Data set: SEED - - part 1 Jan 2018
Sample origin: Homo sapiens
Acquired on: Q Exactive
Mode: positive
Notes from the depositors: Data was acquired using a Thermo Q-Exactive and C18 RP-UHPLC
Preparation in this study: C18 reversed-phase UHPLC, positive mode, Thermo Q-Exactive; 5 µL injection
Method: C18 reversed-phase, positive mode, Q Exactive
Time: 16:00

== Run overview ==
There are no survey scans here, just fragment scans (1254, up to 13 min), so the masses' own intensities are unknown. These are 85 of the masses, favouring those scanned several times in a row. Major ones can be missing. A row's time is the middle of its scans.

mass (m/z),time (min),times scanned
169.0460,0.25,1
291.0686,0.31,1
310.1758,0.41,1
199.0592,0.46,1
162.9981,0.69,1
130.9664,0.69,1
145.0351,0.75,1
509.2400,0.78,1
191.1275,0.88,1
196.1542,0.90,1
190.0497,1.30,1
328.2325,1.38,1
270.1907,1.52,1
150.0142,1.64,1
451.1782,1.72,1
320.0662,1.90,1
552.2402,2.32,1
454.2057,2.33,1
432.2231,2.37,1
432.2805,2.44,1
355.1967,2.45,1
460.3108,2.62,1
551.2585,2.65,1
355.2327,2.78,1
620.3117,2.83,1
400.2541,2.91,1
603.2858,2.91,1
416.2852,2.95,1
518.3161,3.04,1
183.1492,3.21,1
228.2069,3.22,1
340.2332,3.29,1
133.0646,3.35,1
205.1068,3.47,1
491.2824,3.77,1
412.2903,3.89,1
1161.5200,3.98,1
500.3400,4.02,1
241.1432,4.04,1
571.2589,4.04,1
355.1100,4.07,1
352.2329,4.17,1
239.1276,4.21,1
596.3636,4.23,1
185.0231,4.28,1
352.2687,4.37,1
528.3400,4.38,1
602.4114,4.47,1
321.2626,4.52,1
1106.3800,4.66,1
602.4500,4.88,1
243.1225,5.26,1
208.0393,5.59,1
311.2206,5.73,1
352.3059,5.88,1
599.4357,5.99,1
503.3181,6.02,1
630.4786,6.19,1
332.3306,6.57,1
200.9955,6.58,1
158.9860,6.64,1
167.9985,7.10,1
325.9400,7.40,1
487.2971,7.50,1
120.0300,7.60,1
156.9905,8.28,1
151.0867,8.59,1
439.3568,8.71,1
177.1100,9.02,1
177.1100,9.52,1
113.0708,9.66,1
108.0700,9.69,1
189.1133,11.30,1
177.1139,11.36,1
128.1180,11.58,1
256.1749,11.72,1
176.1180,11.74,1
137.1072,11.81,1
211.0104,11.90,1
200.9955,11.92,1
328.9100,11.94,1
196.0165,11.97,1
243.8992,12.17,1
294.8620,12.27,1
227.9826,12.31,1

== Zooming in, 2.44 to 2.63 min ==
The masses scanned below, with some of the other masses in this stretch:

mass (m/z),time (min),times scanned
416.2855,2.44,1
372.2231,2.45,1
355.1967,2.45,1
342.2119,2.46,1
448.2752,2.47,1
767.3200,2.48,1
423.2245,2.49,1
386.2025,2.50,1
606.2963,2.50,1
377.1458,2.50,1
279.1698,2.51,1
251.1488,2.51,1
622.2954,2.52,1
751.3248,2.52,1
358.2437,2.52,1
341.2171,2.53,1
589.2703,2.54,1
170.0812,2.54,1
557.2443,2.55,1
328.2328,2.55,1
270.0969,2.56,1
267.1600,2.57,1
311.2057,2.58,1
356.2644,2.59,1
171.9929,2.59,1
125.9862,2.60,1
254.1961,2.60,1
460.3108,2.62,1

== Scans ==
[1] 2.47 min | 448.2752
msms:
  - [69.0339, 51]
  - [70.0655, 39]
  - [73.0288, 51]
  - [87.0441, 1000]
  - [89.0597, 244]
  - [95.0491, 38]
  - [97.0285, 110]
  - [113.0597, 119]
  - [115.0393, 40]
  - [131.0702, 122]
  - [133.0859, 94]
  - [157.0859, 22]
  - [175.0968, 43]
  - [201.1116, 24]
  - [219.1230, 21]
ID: Best ion formula, uncertain: C18H42NO11+. Confidence 0.66.
Assigned peaks: 69.0339: C4H5O+ | 73.0288: C3H5O2+ | 87.0441: C4H7O2+ | 89.0597: C4H9O2+ | 97.0285: C5H5O2+ | 113.0597: C6H9O2+ | 115.0393: C5H7O3+ | 131.0702: C6H11O3+ | 133.0859: C6H13O3+ | 175.0968: C8H15O4+

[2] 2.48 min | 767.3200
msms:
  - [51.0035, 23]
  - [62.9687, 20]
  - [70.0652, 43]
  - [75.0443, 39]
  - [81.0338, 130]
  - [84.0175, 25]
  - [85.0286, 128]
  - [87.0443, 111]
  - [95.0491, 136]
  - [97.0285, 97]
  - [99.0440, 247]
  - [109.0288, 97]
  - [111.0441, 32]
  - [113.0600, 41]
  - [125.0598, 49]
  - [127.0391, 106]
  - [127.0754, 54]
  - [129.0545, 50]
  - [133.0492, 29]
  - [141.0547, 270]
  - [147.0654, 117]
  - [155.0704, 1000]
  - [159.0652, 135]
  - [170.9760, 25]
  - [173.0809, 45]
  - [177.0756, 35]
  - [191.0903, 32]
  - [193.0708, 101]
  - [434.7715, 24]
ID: Fragments with one fitting formula: 155.0704 C8H11O3+, 147.0654 C6H11O4+, 141.0547 C7H9O3+, 127.0754 C7H11O2+, 127.0391 C6H7O3+, 109.0288 C6H5O2+, 99.0440 C5H7O2+, 97.0285 C5H5O2+, 95.0491 C6H7O+, 87.0443 C4H7O2+, 85.0286 C4H5O2+, 81.0338 C5H5O+.

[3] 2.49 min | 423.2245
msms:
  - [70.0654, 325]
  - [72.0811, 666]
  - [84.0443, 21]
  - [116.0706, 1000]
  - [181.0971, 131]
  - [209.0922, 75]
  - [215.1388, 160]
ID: Ion C20H31N4O6+, likely [M+H]+ of C20H30N4O6; structure open. Confidence 0.99. Class: Polypeptides.
Assigned peaks: 70.0654: C4H8N+ | 72.0811: C4H10N+ | 116.0706: C5H10NO2+ | 181.0971: C9H13N2O2+ | 209.0922: C10H13N2O3+ | 215.1388: C10H19N2O3+
Possible structures (probability): CC(C)C(NC(=O)C1CCCN1C(=O)C1CCC(=O)N1)C(=O)N1CCCC1C(=O)O as [M+H]+ (in silico) 16% | CC(C)C(NC(=O)C1CCCN1C(=O)C(N)CCC(=O)O)C(=O)N1CCCC1C(=O)O as [M+H-H2O]+ (in silico) 3% | not listed 81%

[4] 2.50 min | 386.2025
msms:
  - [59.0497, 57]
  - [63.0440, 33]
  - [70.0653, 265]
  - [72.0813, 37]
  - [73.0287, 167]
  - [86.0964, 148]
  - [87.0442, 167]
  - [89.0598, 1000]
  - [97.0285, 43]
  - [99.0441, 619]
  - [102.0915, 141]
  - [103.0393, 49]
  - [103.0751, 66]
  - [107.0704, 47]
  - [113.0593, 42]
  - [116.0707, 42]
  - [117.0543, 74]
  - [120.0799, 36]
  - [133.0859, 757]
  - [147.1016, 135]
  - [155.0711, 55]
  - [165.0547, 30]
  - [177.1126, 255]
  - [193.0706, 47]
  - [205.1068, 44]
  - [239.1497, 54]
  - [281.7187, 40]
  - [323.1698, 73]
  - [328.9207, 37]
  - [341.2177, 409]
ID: Tentative formulas, best first: C15H32NO10+, score 0.48; C16H36NO5S2+, score 0.18. Fragments with one fitting formula: 147.1016 C7H15O3+, 133.0859 C6H13O3+, 117.0543 C5H9O3+, 103.0751 C5H11O2+, 102.0915 C5H12NO+, 99.0441 C5H7O2+, 89.0598 C4H9O2+, 87.0442 C4H7O2+, 86.0964 C5H12N+, 73.0287 C3H5O2+, 70.0653 C4H8N+, 59.0497 C3H7O+. Often a marker: 133.0859 (polyethylene glycol unit), 89.0598 (polyethylene glycol unit), 70.0653 (proline immonium); isomers are possible.

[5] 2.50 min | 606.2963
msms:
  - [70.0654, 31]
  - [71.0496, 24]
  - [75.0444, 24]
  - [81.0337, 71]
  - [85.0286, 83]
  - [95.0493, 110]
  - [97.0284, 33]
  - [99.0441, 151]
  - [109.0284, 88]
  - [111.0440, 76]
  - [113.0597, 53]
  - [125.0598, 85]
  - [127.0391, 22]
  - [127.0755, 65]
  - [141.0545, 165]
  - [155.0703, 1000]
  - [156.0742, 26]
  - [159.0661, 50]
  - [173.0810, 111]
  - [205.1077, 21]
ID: Ion C24H48NO16+, likely [M+NH4]+ of C24H44O16; structure open. Confidence 0.95. Class: Organooxygen compounds.
Assigned peaks: 81.0337: C5H5O+ | 85.0286: C4H5O2+ | 95.0493: C6H7O+ | 99.0441: C5H7O2+ | 109.0284: C6H5O2+ | 111.0440: C6H7O2+ | 113.0597: C6H9O2+ | 125.0598: C7H9O2+ | 127.0755: C7H11O2+ | 141.0545: C7H9O3+ | 155.0703: C8H11O3+ | 159.0661: C7H11O4+ | 173.0810: C8H13O4+
Possible structures for C24H44O16 [M+NH4]+ (probability): COCC1OC(OC2C(COC)OC(OC3C(COC)OC(O)C(OC)C3O)C(OC)C2O)C(OC)C(O)C1O 44% | COC1C(O)OC(CO)C(OC2OC(CO)C(OC3OC(CO)C(O)C(OC)C3OC)C(OC)C2OC)C1OC 8% | COCC1OC(OC2C(COC)OC(OC3C(COC)OC(O)C(O)C3OC)C(O)C2OC)C(O)C(OC)C1O 6% | not listed 42%

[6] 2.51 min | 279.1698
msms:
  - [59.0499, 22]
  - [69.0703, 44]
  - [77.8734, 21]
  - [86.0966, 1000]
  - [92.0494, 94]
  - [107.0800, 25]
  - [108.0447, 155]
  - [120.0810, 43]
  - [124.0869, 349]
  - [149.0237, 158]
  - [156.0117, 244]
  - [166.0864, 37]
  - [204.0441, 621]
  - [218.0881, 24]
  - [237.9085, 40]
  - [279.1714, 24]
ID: Ion C15H23N2O3+, likely [M+H]+ of C15H22N2O3; structure open. Confidence 0.96. Class: Carboxylic acids and derivatives.
Assigned peaks: 69.0703: C5H9+ | 86.0966: C5H12N+ | 92.0494: C6H6N+ | 108.0447: C6H6NO+ | 120.0810: C8H10N+ | 149.0237: C8H5O3+ | 279.1714: C15H23N2O3+ (precursor)
Possible structures for C15H22N2O3 [M+H]+ (probability): H-Ile-Phe, CCC(C)C(N)C(=O)NC(Cc1ccccc1)C(=O)O 16% | H-Leu-Phe-OH, CC(C)CC(N)C(=O)NC(Cc1ccccc1)C(=O)O 12% | not listed 72%

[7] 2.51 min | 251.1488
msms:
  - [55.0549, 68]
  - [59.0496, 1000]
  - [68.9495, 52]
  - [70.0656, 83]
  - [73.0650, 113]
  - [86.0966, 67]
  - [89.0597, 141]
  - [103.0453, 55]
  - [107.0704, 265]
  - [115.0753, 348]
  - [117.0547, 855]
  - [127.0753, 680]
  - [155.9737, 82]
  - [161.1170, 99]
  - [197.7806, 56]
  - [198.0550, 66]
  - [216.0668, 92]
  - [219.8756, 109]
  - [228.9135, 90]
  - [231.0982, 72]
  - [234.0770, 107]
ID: Best ion formula, uncertain: C11H23O6+. Confidence 0.81.
Assigned peaks: 55.0549: C4H7+ | 59.0496: C3H7O+ | 73.0650: C4H9O+ | 89.0597: C4H9O2+ | 107.0704: C4H11O3+ | 115.0753: C6H11O2+ | 117.0547: C5H9O3+ | 127.0753: C7H11O2+ | 161.1170: C8H17O3+ (loss of C3H6O3)
Possible structures for C11H22O6 [M+H]+ (probability): 2,3,4,5,6-pentamethoxyhexanal, COCC(OC)C(OC)C(OC)C(C=O)OC 27% | CC1(C)OC(COCCO)C(COCCO)O1 6% | 2-[2-(2-ethoxyethoxy)ethoxy]ethyl 2-methoxyacetate, CCOCCOCCOCCOC(=O)COC 3% | not listed 64%

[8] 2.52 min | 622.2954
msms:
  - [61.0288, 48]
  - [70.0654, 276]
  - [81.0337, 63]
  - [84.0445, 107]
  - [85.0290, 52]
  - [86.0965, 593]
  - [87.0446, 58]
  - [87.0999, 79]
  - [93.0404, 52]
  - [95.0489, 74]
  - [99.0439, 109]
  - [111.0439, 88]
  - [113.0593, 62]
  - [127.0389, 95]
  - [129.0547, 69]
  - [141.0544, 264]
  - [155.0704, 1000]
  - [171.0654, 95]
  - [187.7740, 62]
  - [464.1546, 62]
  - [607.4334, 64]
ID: Fragments with one fitting formula: 171.0654 C8H11O4+, 155.0704 C8H11O3+, 141.0544 C7H9O3+, 129.0547 C6H9O3+, 127.0389 C6H7O3+, 111.0439 C6H7O2+, 99.0439 C5H7O2+, 95.0489 C6H7O+, 87.0446 C4H7O2+, 86.0965 C5H12N+, 85.0290 C4H5O2+, 84.0445 C4H6NO+, 81.0337 C5H5O+, 70.0654 C4H8N+. Often a marker: 86.0965 (leucine or isoleucine immonium), 70.0654 (proline immonium); isomers are possible.

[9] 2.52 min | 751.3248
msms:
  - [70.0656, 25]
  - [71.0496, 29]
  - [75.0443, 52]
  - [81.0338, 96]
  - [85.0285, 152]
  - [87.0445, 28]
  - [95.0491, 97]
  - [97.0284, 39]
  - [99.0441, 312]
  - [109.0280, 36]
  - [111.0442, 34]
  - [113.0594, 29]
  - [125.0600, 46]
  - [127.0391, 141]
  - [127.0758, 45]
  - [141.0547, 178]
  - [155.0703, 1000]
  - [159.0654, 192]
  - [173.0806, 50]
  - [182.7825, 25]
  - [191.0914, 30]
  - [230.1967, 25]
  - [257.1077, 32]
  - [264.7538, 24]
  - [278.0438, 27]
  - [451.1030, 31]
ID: Tentative formulas, best first: C48H47O8+, score 0.36. Fragments with one fitting formula: 159.0654 C7H11O4+, 155.0703 C8H11O3+, 141.0547 C7H9O3+, 127.0391 C6H7O3+, 99.0441 C5H7O2+, 95.0491 C6H7O+, 85.0285 C4H5O2+, 81.0338 C5H5O+, 75.0443 C3H7O2+.

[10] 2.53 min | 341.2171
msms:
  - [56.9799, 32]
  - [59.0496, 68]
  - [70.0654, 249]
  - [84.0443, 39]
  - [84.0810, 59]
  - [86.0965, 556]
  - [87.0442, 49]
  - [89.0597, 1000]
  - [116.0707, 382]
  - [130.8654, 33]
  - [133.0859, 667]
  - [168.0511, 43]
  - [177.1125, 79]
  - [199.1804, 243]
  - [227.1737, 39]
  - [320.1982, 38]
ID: Tentative formulas, best first: C16H29N4O4+, score 0.08. Fragments with one fitting formula: 133.0859 C6H13O3+, 116.0707 C5H10NO2+, 89.0597 C4H9O2+, 86.0965 C5H12N+, 84.0810 C5H10N+, 70.0654 C4H8N+, 59.0496 C3H7O+. Often a marker: 133.0859 (polyethylene glycol unit), 89.0597 (polyethylene glycol unit), 86.0965 (leucine or isoleucine immonium); isomers are possible.

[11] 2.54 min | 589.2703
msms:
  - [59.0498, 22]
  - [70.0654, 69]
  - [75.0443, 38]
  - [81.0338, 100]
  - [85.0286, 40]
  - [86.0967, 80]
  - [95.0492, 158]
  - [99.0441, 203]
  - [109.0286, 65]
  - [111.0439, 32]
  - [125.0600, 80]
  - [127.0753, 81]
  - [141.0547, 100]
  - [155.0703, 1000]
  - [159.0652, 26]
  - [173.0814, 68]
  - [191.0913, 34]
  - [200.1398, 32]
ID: Comes out with scan 5, and together they fit one molecule, C24H44O16, as [M+NH4]+ there and [M+H]+ here. [M+H]+ of C24H44O16; a weak lead is COCC1OC(OC2C(COC)OC(OC3C(COC)OC(O)C(OC)C3O)C(OC)C2O)C(OC)C(O)C1O or something close to it. Confidence 0.51. Class: Organooxygen compounds.
Assigned peaks: 81.0338: C5H5O+ | 95.0492: C6H7O+ | 99.0441: C5H7O2+ | 109.0286: C6H5O2+ | 125.0600: C7H9O2+ | 127.0753: C7H11O2+ | 141.0547: C7H9O3+ | 155.0703: C8H11O3+ | 173.0814: C8H13O4+
Possible structures for C24H44O16 [M+H]+ (probability): COCC1OC(OC2C(COC)OC(OC3C(COC)OC(O)C(OC)C3O)C(OC)C2O)C(OC)C(O)C1O 35% | COCC1OC(OC2C(COC)OC(OC3C(COC)OC(O)C(O)C3OC)C(O)C2OC)C(O)C(OC)C1O 4% | not listed 61%

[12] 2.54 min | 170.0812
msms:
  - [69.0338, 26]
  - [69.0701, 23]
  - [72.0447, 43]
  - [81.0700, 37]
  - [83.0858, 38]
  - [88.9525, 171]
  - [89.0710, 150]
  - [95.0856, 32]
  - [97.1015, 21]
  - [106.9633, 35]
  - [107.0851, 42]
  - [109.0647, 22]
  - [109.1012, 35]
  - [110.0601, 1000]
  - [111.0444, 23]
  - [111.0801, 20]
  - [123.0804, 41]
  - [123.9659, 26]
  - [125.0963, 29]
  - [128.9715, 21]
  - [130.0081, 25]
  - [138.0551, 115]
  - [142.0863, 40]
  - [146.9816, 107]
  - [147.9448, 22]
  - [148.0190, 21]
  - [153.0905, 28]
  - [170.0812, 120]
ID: Composition C8H12NO3+; not identified further. Confidence 0.97.
Assigned peaks: 72.0447: C3H6NO+ (loss of C5H6O2) | 110.0601: C6H8NO+ (loss of C2H4O2) | 138.0551: C7H8NO2+ (loss of CH4O) | 142.0863: C7H12NO2+ (loss of CO) | 170.0812: C8H12NO3+ (precursor)

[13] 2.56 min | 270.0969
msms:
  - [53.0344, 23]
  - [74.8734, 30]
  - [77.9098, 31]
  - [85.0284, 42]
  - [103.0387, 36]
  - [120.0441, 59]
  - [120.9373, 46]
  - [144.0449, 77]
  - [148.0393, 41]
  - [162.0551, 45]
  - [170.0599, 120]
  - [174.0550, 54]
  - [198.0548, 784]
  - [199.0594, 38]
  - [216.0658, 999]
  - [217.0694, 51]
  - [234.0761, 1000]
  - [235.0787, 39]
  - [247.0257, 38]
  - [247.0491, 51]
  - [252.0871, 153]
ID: Ion C12H16NO6+, likely [M+H]+ of C12H15NO6; structure open. Confidence 0.99. Class: Benzene and substituted derivatives.
Assigned peaks: 85.0284: C4H5O2+ | 120.0441: C7H6NO+ | 144.0449: C9H6NO+ | 148.0393: C8H6NO2+ | 162.0551: C9H8NO2+ | 170.0599: C11H8NO+ | 174.0550: C10H8NO2+ | 198.0548: C12H8NO2+ | 216.0658: C12H10NO3+ (loss of 3 H2O) | 234.0761: C12H12NO4+ (loss of 2 H2O) | 252.0871: C12H14NO5+ (loss of H2O)
Possible structures for C12H15NO6 [M+H]+ (probability): 2-(2,3,4,5-tetrahydroxypent-1-enylamino)benzoic acid, O=C(O)c1ccccc1NC=C(O)C(O)C(O)CO 48% | 2-[(2,3,4-trihydroxyoxolan-2-yl)methylamino]benzoic acid, O=C(O)c1ccccc1NCC1(O)OCC(O)C1O 13% | Nc1c(C(=O)O)cccc1C1OC(CO)C(O)C1O 6% | O=C(O)c1ccccc1NC1OC(CO)C(O)C1O 4% | 2-[(3,4,5-trihydroxyoxan-2-yl)amino]benzoic acid, O=C(O)c1ccccc1NC1OCC(O)C(O)C1O 4% | not listed 25%

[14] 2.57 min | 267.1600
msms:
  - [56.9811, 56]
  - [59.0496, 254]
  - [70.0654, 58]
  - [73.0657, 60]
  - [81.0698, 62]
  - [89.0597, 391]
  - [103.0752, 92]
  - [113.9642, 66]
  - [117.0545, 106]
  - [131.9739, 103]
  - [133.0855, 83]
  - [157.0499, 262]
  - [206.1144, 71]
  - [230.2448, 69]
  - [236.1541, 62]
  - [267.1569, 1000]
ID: Fragments with one fitting formula: 117.0545 C5H9O3+, 103.0752 C5H11O2+, 89.0597 C4H9O2+, 81.0698 C6H9+, 70.0654 C4H8N+, 59.0496 C3H7O+. Often a marker: 89.0597 (polyethylene glycol unit); isomers are possible.

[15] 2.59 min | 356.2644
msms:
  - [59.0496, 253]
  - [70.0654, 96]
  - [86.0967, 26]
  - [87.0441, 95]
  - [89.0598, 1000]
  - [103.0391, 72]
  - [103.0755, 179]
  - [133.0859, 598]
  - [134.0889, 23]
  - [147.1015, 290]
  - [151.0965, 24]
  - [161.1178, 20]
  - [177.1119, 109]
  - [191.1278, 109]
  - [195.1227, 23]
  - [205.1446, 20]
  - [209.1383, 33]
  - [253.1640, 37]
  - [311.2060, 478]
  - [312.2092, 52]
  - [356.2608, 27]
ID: Best ion formula, uncertain: C16H38NO7+. Confidence 0.70. Class: Organooxygen compounds.
Assigned peaks: 59.0496: C3H7O+ | 87.0441: C4H7O2+ | 89.0598: C4H9O2+ | 103.0391: C4H7O3+ | 103.0755: C5H11O2+ | 133.0859: C6H13O3+ | 147.1015: C7H15O3+ | 177.1119: C8H17O4+ | 191.1278: C9H19O4+ | 311.2060: C14H31O7+ (loss of C2H7N) | 356.2608: C16H38NO7+ (precursor)

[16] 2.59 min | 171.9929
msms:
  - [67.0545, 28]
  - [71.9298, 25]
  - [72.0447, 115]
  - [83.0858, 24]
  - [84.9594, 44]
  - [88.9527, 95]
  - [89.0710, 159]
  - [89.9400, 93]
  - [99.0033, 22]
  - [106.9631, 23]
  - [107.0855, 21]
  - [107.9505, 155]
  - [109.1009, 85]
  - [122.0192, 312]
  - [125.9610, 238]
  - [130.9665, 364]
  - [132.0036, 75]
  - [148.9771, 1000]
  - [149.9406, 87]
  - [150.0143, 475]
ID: Reads as inorganic or metal-containing ion. Confidence 0.80.

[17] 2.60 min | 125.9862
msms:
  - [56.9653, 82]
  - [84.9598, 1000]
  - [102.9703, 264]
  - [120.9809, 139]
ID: Probably not a sample metabolite as such: calcium adduct ion, CaC3H4NO2+. Confidence 0.65.

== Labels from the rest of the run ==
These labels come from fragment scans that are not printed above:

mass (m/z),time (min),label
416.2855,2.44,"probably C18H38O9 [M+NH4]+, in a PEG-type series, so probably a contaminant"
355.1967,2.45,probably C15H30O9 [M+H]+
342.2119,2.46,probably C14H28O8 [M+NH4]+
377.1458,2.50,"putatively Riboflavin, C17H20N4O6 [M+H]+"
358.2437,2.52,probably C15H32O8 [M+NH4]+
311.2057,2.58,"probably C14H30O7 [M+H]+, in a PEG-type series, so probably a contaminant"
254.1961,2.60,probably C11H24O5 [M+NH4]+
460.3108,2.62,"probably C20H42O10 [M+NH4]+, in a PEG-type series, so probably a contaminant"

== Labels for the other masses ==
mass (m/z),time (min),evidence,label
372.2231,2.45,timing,probably [M+NH4]+ of the molecule that gives 355.1967 (C15H30O9)
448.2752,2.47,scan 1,tentatively C18H42NO11+
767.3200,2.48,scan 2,not assigned
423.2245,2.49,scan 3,probably C20H30N4O6 [M+H]+
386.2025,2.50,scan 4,not assigned
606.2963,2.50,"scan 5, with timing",probably [M+NH4]+ of the molecule that gives 589.2703 (C24H44O16)
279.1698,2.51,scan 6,probably C15H22N2O3 [M+H]+
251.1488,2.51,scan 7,tentatively C11H23O6+
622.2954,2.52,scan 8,not assigned
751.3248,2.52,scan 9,not assigned
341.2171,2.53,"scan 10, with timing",probably [M+H]+ of the molecule that gives 358.2437 (C15H32O8)
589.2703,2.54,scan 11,"tentatively COCC1OC(OC2C(COC)OC(OC3C(COC)OC(O)C(OC)C3O)C(OC)C2O)C(OC)C(O)C1O or an isomer, C24H44O16 [M+H]+"
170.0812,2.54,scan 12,C8H12NO3+
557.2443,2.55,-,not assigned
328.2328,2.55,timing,"probably [M+NH4]+ of the molecule that gives 311.2057 (C14H30O7), in a PEG-type series, so probably a contaminant"
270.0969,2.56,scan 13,probably C12H15NO6 [M+H]+
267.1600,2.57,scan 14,not assigned
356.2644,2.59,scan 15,tentatively C16H38NO7+
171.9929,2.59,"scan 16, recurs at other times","probably an inorganic or metal-containing ion (perhaps background, or a peak's tail)"
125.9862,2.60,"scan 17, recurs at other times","probably a calcium adduct ion (perhaps background, or a peak's tail)"

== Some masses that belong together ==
- At 2.45 min, 2 masses probably come from one molecule, C15H30O9: 355.1967 [M+H]+ and 372.2231 [M+NH4]+.
- At 2.52 min, 2 masses probably come from one molecule, C15H32O8: 358.2437 [M+NH4]+ and 341.2171 [M+H]+.
- At 2.54 min, 2 masses probably come from one molecule, tentatively COCC1OC(OC2C(COC)OC(OC3C(COC)OC(O)C(OC)C3O)C(OC)C2O)C(OC)C(O)C1O or an isomer (C24H44O16): 589.2703 [M+H]+ and 606.2963 [M+NH4]+.
- At 2.58 min, 2 masses probably come from one molecule, C14H30O7, in a PEG-type series, so probably a contaminant: 311.2057 [M+H]+ and 328.2328 [M+NH4]+.